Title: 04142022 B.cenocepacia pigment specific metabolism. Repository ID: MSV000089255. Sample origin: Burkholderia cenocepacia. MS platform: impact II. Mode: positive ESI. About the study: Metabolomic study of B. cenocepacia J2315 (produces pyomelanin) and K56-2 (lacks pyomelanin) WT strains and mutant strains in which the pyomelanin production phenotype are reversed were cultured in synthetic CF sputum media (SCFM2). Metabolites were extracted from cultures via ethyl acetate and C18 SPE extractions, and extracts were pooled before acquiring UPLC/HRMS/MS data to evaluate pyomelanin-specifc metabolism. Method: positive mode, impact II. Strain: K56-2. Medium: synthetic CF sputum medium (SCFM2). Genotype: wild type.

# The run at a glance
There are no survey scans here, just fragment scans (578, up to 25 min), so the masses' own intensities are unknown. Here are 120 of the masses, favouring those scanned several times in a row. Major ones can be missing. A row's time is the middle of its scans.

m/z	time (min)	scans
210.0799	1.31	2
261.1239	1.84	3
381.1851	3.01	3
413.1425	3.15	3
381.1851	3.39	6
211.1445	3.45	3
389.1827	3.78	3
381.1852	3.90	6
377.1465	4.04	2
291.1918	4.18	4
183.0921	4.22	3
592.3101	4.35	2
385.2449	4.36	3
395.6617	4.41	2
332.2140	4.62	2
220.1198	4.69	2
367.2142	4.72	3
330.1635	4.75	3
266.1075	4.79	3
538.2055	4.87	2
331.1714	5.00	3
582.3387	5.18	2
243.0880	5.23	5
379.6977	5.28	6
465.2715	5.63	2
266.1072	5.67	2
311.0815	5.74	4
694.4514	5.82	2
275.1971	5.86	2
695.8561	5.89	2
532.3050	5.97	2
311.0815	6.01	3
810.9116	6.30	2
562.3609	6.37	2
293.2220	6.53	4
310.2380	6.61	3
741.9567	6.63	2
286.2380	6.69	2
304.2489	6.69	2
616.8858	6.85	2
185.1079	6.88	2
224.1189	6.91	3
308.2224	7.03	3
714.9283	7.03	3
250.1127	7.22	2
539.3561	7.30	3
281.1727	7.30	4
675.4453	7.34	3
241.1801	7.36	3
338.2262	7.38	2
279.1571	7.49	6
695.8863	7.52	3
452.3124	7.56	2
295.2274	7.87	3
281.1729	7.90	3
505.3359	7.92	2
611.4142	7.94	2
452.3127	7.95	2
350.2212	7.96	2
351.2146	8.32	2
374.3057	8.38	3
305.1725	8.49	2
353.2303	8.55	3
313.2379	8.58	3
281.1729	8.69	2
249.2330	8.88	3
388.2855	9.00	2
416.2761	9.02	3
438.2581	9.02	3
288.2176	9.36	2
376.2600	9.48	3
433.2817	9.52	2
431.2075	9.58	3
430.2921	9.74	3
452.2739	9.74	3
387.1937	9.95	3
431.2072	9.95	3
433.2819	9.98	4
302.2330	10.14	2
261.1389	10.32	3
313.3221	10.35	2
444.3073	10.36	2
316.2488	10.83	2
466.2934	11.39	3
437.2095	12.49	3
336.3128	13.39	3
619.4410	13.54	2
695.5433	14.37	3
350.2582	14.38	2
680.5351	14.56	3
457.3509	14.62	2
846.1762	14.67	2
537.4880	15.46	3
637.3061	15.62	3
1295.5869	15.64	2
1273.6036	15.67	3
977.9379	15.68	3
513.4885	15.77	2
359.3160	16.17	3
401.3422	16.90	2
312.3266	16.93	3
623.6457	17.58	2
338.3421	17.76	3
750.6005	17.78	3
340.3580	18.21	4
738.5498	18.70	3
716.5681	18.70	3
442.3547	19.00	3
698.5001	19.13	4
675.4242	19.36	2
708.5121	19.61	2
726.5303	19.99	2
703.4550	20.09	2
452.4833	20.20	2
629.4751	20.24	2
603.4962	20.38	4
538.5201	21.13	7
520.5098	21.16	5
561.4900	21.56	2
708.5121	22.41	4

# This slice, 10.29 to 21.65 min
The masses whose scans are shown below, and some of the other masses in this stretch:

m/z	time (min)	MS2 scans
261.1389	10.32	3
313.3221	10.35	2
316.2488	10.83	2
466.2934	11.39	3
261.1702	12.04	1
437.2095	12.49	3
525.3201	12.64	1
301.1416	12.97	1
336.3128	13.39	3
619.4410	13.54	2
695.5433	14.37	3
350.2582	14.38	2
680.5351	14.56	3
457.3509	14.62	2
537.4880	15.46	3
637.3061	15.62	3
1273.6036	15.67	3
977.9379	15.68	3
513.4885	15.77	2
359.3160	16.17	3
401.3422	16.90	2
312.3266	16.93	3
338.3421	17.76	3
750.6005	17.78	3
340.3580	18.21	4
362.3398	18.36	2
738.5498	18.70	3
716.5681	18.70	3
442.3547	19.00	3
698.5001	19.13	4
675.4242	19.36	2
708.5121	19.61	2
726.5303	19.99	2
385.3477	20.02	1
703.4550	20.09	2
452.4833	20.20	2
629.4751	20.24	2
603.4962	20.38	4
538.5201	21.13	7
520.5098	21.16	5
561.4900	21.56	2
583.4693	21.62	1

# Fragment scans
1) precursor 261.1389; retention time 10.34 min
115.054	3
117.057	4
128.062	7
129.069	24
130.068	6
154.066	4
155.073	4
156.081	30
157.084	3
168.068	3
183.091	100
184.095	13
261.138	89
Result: Tentatively 2,5-dibenzylpyrazine, c1ccc(Cc2cnc(Cc3ccccc3)cn2)cc1 or a related isomer (C18H16N2, [M+H]+). Confidence 0.58.
Peak assignments:
  m/z 129.069 C10H9+
  m/z 156.081 C11H10N+
  m/z 183.091 C12H11N2+ loss of C6H6
  m/z 261.138 precursor
Ranked candidates for C18H16N2 [M+H]+:
  2,5-dibenzylpyrazine, c1ccc(Cc2cnc(Cc3ccccc3)cn2)cc1: 0.37
  4,6-dibenzylpyrimidine, c1ccc(Cc2cc(Cc3ccccc3)ncn2)cc1: 0.04
  not listed: 0.59

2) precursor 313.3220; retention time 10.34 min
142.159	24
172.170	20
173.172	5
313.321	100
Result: C19H41N2O+; most likely C19H40N2O as [M+H]+. No structure assigned. A better scan would help confirm this. Confidence 0.92.
Peak assignments:
  m/z 142.159 C9H20N+
  m/z 172.170 C10H22NO+
  m/z 313.321 precursor
Ranked candidates for C19H40N2O [M+H]+:
  CCCCCCCCNCCC(=O)NCCCCCCCC (in silico): 0.14
  not listed: 0.86

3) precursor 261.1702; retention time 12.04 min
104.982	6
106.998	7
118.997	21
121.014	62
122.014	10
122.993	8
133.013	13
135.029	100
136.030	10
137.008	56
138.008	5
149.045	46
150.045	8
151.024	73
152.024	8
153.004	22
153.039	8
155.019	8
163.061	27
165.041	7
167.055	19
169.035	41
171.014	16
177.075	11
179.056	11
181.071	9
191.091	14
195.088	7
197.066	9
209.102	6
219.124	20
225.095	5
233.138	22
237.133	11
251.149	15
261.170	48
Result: Precursor loses C2H4 to 233.138, C3H6 to 219.124.

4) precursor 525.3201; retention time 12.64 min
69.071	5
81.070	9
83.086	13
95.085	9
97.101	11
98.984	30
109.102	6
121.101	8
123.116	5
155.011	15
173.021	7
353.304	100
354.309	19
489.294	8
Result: C25H50O9P+; most likely C25H49O9P as [M+H]+. No structure assigned. Confidence 0.98. Likely class: Glycerophospholipids.
Peak assignments:
  m/z 69.071 C5H9+
  m/z 81.070 C6H9+
  m/z 83.086 C6H11+
  m/z 95.085 C7H11+
  m/z 97.101 C7H13+
  m/z 98.984 H4O4P+
  m/z 109.102 C8H13+
  m/z 121.101 C9H13+
  m/z 123.116 C9H15+
  m/z 155.011 C3H8O5P+
  m/z 173.021 C3H10O6P+
  m/z 353.304 C22H41O3+

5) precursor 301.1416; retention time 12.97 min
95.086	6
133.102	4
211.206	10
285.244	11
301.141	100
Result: Tentative composition C16H22NaO4+. A better scan would help confirm this.

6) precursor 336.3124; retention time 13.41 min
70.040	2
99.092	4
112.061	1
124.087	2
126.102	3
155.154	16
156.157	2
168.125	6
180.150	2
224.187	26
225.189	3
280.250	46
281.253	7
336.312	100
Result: Tentatively 2-N,2-N,4-N,4-N-tetrabutyl-1,3,5-triazine-2,4-diamine, CCCCN(CCCC)c1ncnc(N(CCCC)CCCC)n1 (C19H37N5, [M+H]+). Confidence 0.60.
Peak assignments:
  m/z 99.092 C5H11N2+
  m/z 124.087 C6H10N3+
  m/z 126.102 C6H12N3+
  m/z 155.154 C9H19N2+
  m/z 168.125 C7H14N5+
  m/z 180.150 C10H18N3+
  m/z 224.187 C11H22N5+
  m/z 280.250 C15H30N5+ loss of C4H8
  m/z 336.312 precursor
Ranked candidates for C19H37N5 [M+H]+:
  2-N,2-N,4-N,4-N-tetrabutyl-1,3,5-triazine-2,4-diamine, CCCCN(CCCC)c1ncnc(N(CCCC)CCCC)n1: 0.60
  CC(C)CN(CC(C)C)c1ncnc(N(CC(C)C)CC(C)C)n1 (in silico): 0.03
  not listed: 0.37

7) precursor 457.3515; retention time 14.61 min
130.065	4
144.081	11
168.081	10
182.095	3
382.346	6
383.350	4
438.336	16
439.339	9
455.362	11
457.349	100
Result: Precursor loses C2H2O3 to 383.350. By mass alone: 144.081 C10H10N+, 130.065 C9H8N+. Often a marker: 130.065 (indole methylene); isomers are possible.

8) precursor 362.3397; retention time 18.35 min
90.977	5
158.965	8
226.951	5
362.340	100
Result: The ion is C22H45NNaO+. Another ion of the same compound would help confirm this.

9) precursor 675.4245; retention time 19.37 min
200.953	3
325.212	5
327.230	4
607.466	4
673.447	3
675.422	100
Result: Tentative composition C40H60NaO7+.

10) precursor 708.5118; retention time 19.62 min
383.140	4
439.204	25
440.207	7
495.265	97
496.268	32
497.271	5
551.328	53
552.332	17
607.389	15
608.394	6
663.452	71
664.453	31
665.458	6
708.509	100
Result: Precursor loses C2H7N to 663.452. Formula candidates: C44H71NO4P+ 0.10.

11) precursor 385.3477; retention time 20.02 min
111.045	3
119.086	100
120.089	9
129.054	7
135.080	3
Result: By mass alone: 119.086 C9H11+. Formula candidates: C27H45O+ 0.65.

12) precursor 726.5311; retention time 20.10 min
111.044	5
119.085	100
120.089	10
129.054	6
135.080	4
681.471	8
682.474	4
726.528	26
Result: By mass alone: 129.054 C6H9O3+, 119.085 C9H11+, 111.044 C6H7O2+.

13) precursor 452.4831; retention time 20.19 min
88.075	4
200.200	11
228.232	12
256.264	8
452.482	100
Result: Tentatively N-hexadecyltetradecanamide, CCCCCCCCCCCCCCCCNC(=O)CCCCCCCCCCCCC or a related isomer (C30H61NO, [M+H]+). Confidence 0.51.
Peak assignments:
  m/z 88.075 C4H10NO+
  m/z 200.200 C12H26NO+
  m/z 228.232 C14H30NO+
  m/z 256.264 C16H34NO+
  m/z 452.482 precursor
Ranked candidates for C30H61NO [M+H]+:
  N-hexadecyltetradecanamide, CCCCCCCCCCCCCCCCNC(=O)CCCCCCCCCCCCC: 0.36
  N-octadecyldodecanamide, CCCCCCCCCCCCCCCCCCNC(=O)CCCCCCCCCCC: 0.26
  N-tetradecylhexadecanamide, CCCCCCCCCCCCCCCC(=O)NCCCCCCCCCCCCCC: 0.20
  not listed: 0.18

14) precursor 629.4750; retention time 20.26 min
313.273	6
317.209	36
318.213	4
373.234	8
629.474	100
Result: Tentative composition C37H66NaO6+.
Peak assignments:
  m/z 313.273 C19H37O3+
  m/z 317.209 C18H30NaO3+
  m/z 373.234 C21H34NaO4+
  m/z 629.474 precursor

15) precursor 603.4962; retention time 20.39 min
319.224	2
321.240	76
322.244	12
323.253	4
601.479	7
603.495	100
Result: C36H68NaO5+; most likely C36H68O5 as [M+Na]+. No structure assigned. Confidence 0.86.
Peak assignments:
  m/z 321.240 C18H34NaO3+
  m/z 603.495 precursor
Ranked candidates for C36H68O5 [M+Na]+:
  12-[(Z,12R)-12-hydroxyoctadec-9-enoyl]oxyoctadecanoic acid, CCCCCCC(O)CC=CCCCCCCCC(=O)OC(CCCCCC)CCCCCCCCCCC(=O)O: 0.25
  [(Z,12R)-12-hydroxyoctadec-9-enoyl] 12-hydroxyoctadecanoate, CCCCCCC(O)CC=CCCCCCCCC(=O)OC(=O)CCCCCCCCCCC(O)CCCCCC: 0.07
  not listed: 0.68

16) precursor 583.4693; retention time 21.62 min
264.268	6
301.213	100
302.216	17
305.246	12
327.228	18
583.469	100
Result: Tentative composition C36H64NaO4+. Confidence 0.72.
Peak assignments:
  m/z 301.213 C18H30NaO2+
  m/z 305.246 C18H34NaO2+
  m/z 583.469 precursor

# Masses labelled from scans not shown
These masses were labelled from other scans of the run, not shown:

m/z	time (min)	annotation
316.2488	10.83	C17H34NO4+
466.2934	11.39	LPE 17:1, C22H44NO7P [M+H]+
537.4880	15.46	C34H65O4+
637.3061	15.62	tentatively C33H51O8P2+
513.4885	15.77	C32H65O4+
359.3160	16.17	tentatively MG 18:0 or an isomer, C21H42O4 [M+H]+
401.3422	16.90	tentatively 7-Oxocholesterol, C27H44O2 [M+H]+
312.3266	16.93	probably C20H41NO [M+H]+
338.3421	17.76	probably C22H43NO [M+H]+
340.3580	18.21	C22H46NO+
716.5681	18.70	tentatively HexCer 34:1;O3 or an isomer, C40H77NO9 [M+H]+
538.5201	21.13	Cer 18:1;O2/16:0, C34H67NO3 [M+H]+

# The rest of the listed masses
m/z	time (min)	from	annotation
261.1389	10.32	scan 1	tentatively 2,5-dibenzylpyrazine or an isomer, C18H16N2 [M+H]+
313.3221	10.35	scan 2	probably C19H40N2O [M+H]+
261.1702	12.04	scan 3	unknown
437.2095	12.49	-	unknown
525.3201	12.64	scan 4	probably C25H49O9P [M+H]+
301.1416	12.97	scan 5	tentatively C16H22NaO4+
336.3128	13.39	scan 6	tentatively 2-N,2-N,4-N,4-N-tetrabutyl-1,3,5-triazine-2,4-diamine, C19H37N5 [M+H]+, usually a lab contaminant
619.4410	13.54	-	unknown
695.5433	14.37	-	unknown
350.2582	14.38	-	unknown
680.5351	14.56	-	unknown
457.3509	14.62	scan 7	unknown
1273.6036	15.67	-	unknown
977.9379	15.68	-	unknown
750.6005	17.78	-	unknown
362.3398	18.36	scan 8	probably C22H45NNaO+
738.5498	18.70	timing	probably [M+Na]+ of the molecule that gives 716.5681 (tentatively HexCer 34:1;O3 or an isomer)
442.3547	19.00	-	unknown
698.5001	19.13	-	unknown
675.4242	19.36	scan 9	tentatively C40H60NaO7+
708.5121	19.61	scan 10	unknown
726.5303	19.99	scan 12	unknown
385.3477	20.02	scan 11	unknown
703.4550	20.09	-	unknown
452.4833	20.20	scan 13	tentatively N-hexadecyltetradecanamide or an isomer, C30H61NO [M+H]+
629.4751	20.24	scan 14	tentatively C37H66NaO6+
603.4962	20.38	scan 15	probably C36H68O5 [M+Na]+
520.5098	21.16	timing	probably [M+H-H2O]+ of the molecule that gives 538.5201 (Cer 18:1;O2/16:0)
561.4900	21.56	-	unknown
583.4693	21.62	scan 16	tentatively C36H64NaO4+

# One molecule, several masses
- At 18.70 min, 2 masses probably come from one molecule, tentatively HexCer 34:1;O3 or an isomer (C40H77NO9): 716.5681 [M+H]+ and 738.5498 [M+Na]+.
- At 21.13 min, 2 masses probably come from one molecule, Cer 18:1;O2/16:0 (C34H67NO3): 538.5201 [M+H]+ and 520.5098 [M+H-H2O]+.